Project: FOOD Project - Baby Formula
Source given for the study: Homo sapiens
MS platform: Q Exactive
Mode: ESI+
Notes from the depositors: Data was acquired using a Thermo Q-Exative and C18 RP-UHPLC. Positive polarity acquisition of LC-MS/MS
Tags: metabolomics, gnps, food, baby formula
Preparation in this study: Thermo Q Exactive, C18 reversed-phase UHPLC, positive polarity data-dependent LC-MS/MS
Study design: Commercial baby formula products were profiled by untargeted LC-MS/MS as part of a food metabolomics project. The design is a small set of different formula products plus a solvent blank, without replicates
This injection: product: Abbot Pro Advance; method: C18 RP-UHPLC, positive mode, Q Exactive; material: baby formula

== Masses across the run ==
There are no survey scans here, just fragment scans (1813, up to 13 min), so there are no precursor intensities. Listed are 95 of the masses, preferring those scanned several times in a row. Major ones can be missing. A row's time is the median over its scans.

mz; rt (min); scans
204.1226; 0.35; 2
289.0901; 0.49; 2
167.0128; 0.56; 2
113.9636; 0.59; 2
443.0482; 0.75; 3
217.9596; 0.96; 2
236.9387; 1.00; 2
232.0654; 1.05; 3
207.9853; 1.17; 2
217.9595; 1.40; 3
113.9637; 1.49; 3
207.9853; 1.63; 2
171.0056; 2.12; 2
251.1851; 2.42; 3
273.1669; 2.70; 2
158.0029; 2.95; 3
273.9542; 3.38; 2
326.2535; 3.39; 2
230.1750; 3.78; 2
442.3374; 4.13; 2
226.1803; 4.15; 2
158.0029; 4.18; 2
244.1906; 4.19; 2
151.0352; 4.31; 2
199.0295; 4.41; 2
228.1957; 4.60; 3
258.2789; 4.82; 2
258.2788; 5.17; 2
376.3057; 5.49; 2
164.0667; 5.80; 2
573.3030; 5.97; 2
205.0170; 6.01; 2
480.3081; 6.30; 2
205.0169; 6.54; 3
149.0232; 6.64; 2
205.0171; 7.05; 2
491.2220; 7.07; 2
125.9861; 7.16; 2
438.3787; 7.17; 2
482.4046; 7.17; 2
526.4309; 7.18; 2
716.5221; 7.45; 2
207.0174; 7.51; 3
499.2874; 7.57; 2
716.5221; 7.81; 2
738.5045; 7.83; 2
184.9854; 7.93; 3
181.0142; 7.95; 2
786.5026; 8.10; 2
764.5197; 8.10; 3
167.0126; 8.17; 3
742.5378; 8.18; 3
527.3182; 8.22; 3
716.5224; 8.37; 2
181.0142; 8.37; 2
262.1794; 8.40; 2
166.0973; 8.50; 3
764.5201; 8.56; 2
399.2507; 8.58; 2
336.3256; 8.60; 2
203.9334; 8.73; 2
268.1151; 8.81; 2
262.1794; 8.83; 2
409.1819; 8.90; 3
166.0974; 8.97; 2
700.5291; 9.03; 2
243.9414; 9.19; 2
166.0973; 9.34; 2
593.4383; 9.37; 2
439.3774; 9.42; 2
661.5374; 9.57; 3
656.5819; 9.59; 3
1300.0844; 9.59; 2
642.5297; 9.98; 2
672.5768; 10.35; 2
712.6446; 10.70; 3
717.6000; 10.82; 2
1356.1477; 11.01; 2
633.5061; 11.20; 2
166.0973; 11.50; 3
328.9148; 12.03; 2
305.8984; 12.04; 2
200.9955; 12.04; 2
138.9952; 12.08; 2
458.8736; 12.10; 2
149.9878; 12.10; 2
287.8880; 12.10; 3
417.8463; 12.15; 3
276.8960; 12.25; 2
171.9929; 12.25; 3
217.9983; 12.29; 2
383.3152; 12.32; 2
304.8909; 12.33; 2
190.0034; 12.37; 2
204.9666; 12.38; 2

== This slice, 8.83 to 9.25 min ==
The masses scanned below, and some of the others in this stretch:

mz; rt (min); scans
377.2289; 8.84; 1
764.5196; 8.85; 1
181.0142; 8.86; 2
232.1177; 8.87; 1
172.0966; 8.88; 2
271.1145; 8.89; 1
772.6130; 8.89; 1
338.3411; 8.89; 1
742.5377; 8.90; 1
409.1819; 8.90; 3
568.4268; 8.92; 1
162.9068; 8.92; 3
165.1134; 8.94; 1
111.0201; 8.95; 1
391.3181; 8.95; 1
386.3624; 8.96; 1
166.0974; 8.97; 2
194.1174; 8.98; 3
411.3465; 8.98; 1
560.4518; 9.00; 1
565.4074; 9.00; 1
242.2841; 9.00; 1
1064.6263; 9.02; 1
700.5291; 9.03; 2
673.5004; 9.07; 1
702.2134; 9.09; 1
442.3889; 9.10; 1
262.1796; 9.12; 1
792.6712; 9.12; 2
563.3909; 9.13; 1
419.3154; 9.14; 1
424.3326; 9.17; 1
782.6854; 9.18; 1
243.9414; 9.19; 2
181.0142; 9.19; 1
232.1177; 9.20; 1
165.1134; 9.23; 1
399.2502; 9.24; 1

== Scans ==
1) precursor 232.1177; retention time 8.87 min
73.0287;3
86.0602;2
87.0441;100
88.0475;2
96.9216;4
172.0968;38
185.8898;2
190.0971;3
Ion C10H18NO5+, likely [M+H]+ of C10H17NO5; structure open. Class: Carboxylic acids and derivatives.
Peak assignments:
- 172.0968: C8H14NO3+ loss of C2H4O2
- 87.0441: C4H7O2+
Chance of each structure for C10H17NO5 [M+H]+:
- 2-[acetyl(2-acetyloxyethyl)amino]ethyl acetate, CC(=O)OCCN(CCOC(C)=O)C(C)=O: 0.46
- other: 0.54

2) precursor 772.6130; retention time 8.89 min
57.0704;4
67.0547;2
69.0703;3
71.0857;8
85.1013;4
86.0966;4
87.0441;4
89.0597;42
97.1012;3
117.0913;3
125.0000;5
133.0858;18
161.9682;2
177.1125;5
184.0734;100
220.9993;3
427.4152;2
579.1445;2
Fragments with one fitting formula: 133.0858 C6H13O3+, 89.0597 C4H9O2+, 71.0857 C5H11+. Possible markers: 133.0858 (polyethylene glycol unit), 89.0597 (polyethylene glycol unit).

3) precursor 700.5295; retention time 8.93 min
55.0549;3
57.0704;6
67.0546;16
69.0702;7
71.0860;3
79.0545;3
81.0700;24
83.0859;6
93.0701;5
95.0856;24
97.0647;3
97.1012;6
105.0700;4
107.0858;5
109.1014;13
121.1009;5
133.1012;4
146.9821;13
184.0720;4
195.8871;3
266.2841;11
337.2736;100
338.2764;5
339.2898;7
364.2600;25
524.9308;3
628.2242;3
Ion formula C39H75NO7P+; adduct and structure open. Class: Glycerophospholipids.
Peak assignments:
- 364.2600: C18H39NO4P+
- 339.2898: C21H39O3+
- 337.2736: C21H37O3+
- 266.2841: C18H36N+
- 121.1009: C9H13+
- 109.1014: C8H13+
- 107.0858: C8H11+
- 105.0700: C8H9+
- 97.1012: C7H13+
- 95.0856: C7H11+
- 93.0701: C7H9+
- 83.0859: C6H11+
- 81.0700: C6H9+
- 69.0702: C5H9+
- 67.0546: C5H7+
- 57.0704: C4H9+

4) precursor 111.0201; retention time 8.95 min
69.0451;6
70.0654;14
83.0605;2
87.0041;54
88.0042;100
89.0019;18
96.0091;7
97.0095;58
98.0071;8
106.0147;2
Not annotated.

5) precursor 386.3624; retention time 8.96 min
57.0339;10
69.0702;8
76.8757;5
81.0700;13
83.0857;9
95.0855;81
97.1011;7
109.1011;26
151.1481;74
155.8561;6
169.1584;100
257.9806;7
Ion C23H48NO3+, likely [M+NH4]+ of C23H44O3; structure open.
Peak assignments:
- 169.1584: C11H21O+
- 151.1481: C11H19+
- 109.1011: C8H13+
- 97.1011: C7H13+
- 95.0855: C7H11+
- 83.0857: C6H11+
- 81.0700: C6H9+
- 69.0702: C5H9+
- 57.0339: C3H5O+

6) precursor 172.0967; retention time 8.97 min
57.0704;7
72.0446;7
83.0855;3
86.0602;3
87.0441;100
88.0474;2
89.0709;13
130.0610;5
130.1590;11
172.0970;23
Ion formula C8H14NO3+; adduct and structure open.
Peak assignments:
- 172.0970: C8H14NO3+ (precursor)
- 87.0441: C4H7O2+ loss of C4H7NO
- 72.0446: C3H6NO+
- 57.0704: C4H9+

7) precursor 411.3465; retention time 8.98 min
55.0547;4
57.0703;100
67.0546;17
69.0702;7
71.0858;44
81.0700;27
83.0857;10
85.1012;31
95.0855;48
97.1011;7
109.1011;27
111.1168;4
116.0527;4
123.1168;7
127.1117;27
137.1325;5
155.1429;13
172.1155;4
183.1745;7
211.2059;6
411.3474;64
Ion formula probably C25H47O4+.
Peak assignments:
- 411.3474: C25H47O4+ (precursor)
- 211.2059: C14H27O+
- 183.1745: C12H23O+
- 155.1429: C10H19O+
- 137.1325: C10H17+
- 127.1117: C8H15O+
- 123.1168: C9H15+
- 109.1011: C8H13+
- 97.1011: C7H13+
- 95.0855: C7H11+
- 85.1012: C6H13+
- 83.0857: C6H11+
- 81.0700: C6H9+
- 71.0858: C5H11+
- 69.0702: C5H9+
- 67.0546: C5H7+
- 57.0703: C4H9+
- 55.0547: C4H7+

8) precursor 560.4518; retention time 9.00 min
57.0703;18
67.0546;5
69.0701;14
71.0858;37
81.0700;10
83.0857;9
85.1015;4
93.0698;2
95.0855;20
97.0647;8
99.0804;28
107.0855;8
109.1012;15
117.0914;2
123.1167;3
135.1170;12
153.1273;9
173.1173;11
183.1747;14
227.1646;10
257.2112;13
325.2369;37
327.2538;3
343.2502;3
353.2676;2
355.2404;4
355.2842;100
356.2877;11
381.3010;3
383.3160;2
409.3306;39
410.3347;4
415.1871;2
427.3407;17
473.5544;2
Ion formula probably C31H62NO7+.
Peak assignments:
- 427.3407: C25H47O5+
- 355.2842: C21H39O4+
- 257.2112: C15H29O3+
- 227.1646: C13H23O3+
- 183.1747: C12H23O+
- 173.1173: C9H17O3+
- 153.1273: C10H17O+
- 135.1170: C10H15+
- 109.1012: C8H13+
- 107.0855: C8H11+
- 99.0804: C6H11O+
- 97.0647: C6H9O+
- 95.0855: C7H11+
- 85.1015: C6H13+
- 83.0857: C6H11+
- 81.0700: C6H9+
- 71.0858: C5H11+
- 69.0701: C5H9+
- 67.0546: C5H7+
- 57.0703: C4H9+

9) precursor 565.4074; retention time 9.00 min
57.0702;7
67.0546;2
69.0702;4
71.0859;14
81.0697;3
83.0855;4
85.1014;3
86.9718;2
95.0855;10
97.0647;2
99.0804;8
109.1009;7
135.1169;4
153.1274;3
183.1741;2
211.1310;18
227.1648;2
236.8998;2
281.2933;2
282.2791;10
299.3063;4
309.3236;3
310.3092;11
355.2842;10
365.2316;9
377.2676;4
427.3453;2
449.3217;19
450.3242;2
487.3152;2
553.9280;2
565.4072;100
Ion formula probably C31H58NaO7+.
Peak assignments:
- 565.4072: C31H58NaO7+ (precursor)
- 449.3217: C25H46NaO5+
- 377.2676: C21H38NaO4+
- 365.2316: C19H34NaO5+
- 355.2842: C21H39O4+
- 227.1648: C13H23O3+
- 211.1310: C10H20NaO3+
- 183.1741: C12H23O+
- 153.1274: C10H17O+
- 135.1169: C10H15+
- 109.1009: C8H13+
- 99.0804: C6H11O+
- 97.0647: C6H9O+
- 95.0855: C7H11+
- 85.1014: C6H13+
- 83.0855: C6H11+
- 81.0697: C6H9+
- 71.0859: C5H11+
- 69.0702: C5H9+
- 67.0546: C5H7+
- 57.0702: C4H9+

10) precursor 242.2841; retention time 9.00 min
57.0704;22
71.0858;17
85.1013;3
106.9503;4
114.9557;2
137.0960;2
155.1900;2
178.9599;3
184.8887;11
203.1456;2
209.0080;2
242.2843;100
Ion formula C16H36N+; adduct and structure open. Class: Organonitrogen compounds. A better scan would help confirm this.
Peak assignments:
- 242.2843: C16H36N+ (precursor)
- 85.1013: C6H13+
- 71.0858: C5H11+
- 57.0704: C4H9+

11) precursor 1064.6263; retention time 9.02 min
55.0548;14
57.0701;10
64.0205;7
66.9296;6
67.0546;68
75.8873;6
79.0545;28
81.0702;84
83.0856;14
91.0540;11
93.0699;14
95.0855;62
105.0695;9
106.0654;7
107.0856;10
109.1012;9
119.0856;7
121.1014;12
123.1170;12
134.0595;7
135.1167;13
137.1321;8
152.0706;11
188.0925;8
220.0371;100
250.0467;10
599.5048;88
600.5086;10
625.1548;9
Fragments with one fitting formula: 152.0706 C8H10NO2+, 137.1321 C10H17+, 135.1167 C10H15+, 123.1170 C9H15+, 121.1014 C9H13+, 119.0856 C9H11+, 109.1012 C8H13+, 107.0856 C8H11+, 106.0654 C7H8N+, 105.0695 C8H9+, 95.0855 C7H11+, 93.0699 C7H9+, 91.0540 C7H7+, 83.0856 C6H11+, 81.0702 C6H9+, 79.0545 C6H7+, 67.0546 C5H7+, 57.0701 C4H9+, 55.0548 C4H7+.

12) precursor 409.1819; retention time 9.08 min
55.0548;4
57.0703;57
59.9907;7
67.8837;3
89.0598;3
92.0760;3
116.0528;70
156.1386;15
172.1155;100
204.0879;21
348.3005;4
Fragments with one fitting formula: 156.1386 C9H18NO+, 57.0703 C4H9+.

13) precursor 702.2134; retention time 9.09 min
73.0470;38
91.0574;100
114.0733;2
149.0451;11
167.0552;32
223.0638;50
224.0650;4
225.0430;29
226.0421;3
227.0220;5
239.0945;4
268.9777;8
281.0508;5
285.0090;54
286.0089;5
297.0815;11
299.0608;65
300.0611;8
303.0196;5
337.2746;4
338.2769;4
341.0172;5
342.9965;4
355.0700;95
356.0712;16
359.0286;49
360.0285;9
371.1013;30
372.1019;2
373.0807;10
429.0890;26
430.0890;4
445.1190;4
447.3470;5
Reads as siloxane background ion.

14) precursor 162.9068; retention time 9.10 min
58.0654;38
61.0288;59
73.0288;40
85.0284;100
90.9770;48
Reads as inorganic or metal-containing ion. A better scan would help confirm this.

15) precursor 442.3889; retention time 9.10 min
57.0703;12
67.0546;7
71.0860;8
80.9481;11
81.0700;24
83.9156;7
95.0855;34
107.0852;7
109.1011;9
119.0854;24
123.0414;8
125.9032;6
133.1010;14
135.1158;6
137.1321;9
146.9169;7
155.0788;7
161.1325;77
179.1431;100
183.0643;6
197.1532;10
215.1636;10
Ion C26H52NO4+, likely [M+NH4]+ of C26H48O4; structure open.
Peak assignments:
- 215.1636: C12H23O3+
- 197.1532: C12H21O2+
- 179.1431: C12H19O+
- 161.1325: C12H17+
- 137.1321: C10H17+
- 133.1010: C10H13+
- 119.0854: C9H11+
- 109.1011: C8H13+
- 107.0852: C8H11+
- 95.0855: C7H11+
- 81.0700: C6H9+
- 71.0860: C5H11+
- 67.0546: C5H7+
- 57.0703: C4H9+

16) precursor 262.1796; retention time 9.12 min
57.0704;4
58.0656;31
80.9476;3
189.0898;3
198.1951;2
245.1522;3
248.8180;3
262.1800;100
Ion C16H24NO2+, likely [M+H]+ of C16H23NO2; structure open. A better scan would help confirm this.
Peak assignments:
- 262.1800: C16H24NO2+ (precursor)
- 58.0656: C3H8N+
- 57.0704: C4H9+

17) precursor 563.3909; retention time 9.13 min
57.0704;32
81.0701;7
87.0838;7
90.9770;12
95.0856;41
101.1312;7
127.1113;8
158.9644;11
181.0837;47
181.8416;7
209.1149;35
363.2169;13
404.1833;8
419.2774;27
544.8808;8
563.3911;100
Ion formula probably C31H56NaO7+.
Peak assignments:
- 563.3911: C31H56NaO7+ (precursor)
- 419.2774: C23H40NaO5+
- 209.1149: C10H18NaO3+
- 181.0837: C8H14NaO3+
- 127.1113: C8H15O+
- 95.0856: C7H11+
- 81.0701: C6H9+
- 57.0704: C4H9+

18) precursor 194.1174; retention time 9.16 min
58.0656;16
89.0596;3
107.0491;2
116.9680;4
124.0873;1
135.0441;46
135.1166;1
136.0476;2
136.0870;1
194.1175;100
Tentatively (4-carboxyphenyl)methyl-trimethylazanium, C[N+](C)(C)Cc1ccc(C(=O)O)cc1 (C11H16NO2, [M]+).
Peak assignments:
- 194.1175: C11H16NO2+ (precursor)
- 135.0441: C8H7O2+ loss of C3H9N
- 107.0491: C7H7O+ loss of C4H9NO
- 58.0656: C3H8N+
Chance of each structure for C11H16NO2 [M]+:
- (4-carboxyphenyl)methyl-trimethylazanium, C[N+](C)(C)Cc1ccc(C(=O)O)cc1: 0.57
- (3-carboxyphenyl)methyl-trimethylazanium, C[N+](C)(C)Cc1cccc(C(=O)O)c1: 0.06
- other: 0.37

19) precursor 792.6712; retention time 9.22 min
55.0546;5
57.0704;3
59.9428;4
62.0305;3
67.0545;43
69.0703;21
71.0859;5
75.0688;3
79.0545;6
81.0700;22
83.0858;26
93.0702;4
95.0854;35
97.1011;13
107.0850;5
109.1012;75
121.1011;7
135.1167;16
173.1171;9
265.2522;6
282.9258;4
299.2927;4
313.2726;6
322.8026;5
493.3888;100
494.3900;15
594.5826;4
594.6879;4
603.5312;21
Ion formula probably C48H90NO7+.
Peak assignments:
- 594.5826: C38H76NO3+
- 493.3888: C30H53O5+
- 313.2726: C19H37O3+
- 265.2522: C18H33O+
- 173.1171: C9H17O3+
- 135.1167: C10H15+
- 121.1011: C9H13+
- 109.1012: C8H13+
- 107.0850: C8H11+
- 97.1011: C7H13+
- 95.0854: C7H11+
- 93.0702: C7H9+
- 83.0858: C6H11+
- 81.0700: C6H9+
- 79.0545: C6H7+
- 71.0859: C5H11+
- 69.0703: C5H9+
- 67.0545: C5H7+
- 55.0546: C4H7+

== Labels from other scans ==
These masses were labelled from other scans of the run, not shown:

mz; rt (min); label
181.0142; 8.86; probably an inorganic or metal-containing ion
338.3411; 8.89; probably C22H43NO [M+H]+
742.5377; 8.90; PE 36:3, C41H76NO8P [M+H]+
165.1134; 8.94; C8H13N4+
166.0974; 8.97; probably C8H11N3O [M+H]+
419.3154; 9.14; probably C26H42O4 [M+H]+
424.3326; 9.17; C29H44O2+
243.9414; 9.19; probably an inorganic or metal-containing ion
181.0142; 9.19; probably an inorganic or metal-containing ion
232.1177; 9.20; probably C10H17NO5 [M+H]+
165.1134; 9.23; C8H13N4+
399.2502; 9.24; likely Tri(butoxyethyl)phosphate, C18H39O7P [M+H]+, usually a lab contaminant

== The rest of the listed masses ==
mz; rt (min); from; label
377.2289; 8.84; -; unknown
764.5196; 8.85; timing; probably [M+Na]+ of the molecule that gives 742.5377 (PE 36:3)
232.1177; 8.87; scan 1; probably C10H17NO5 [M+H]+
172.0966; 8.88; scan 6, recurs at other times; C8H14NO3+ (perhaps background, or a peak's tail)
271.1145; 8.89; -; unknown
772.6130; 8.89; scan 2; unknown
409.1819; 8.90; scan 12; unknown
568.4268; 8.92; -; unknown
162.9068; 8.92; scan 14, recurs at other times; probably an inorganic or metal-containing ion (perhaps background, or a peak's tail)
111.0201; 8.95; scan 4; unknown
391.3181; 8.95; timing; probably [M+Na]+ of the molecule that gives 386.3624 (C23H44O3)
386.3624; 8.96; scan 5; probably C23H44O3 [M+NH4]+
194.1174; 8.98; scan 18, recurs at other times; tentatively (4-carboxyphenyl)methyl-trimethylazanium, C11H16NO2 [M]+, usually a lab contaminant (perhaps background, or a peak's tail)
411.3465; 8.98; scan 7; tentatively C25H47O4+
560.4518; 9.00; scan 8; tentatively C31H62NO7+
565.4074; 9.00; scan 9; tentatively C31H58NaO7+
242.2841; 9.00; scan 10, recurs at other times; probably C16H36N+ (perhaps background, or a peak's tail)
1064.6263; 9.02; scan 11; unknown
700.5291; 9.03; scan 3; C39H75NO7P+
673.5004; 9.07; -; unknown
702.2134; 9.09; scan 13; probably a siloxane background ion
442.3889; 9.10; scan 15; probably C26H48O4 [M+NH4]+
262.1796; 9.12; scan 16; probably C16H23NO2 [M+H]+
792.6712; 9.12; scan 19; tentatively C48H90NO7+
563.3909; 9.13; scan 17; tentatively C31H56NaO7+
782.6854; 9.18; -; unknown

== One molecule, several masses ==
- At 8.90 min, 2 masses probably come from one molecule, PE 36:3 (C41H76NO8P): 742.5377 [M+H]+ and 764.5196 [M+Na]+.
- At 8.96 min, 2 masses probably come from one molecule, C23H44O3: 386.3624 [M+NH4]+ and 391.3181 [M+Na]+.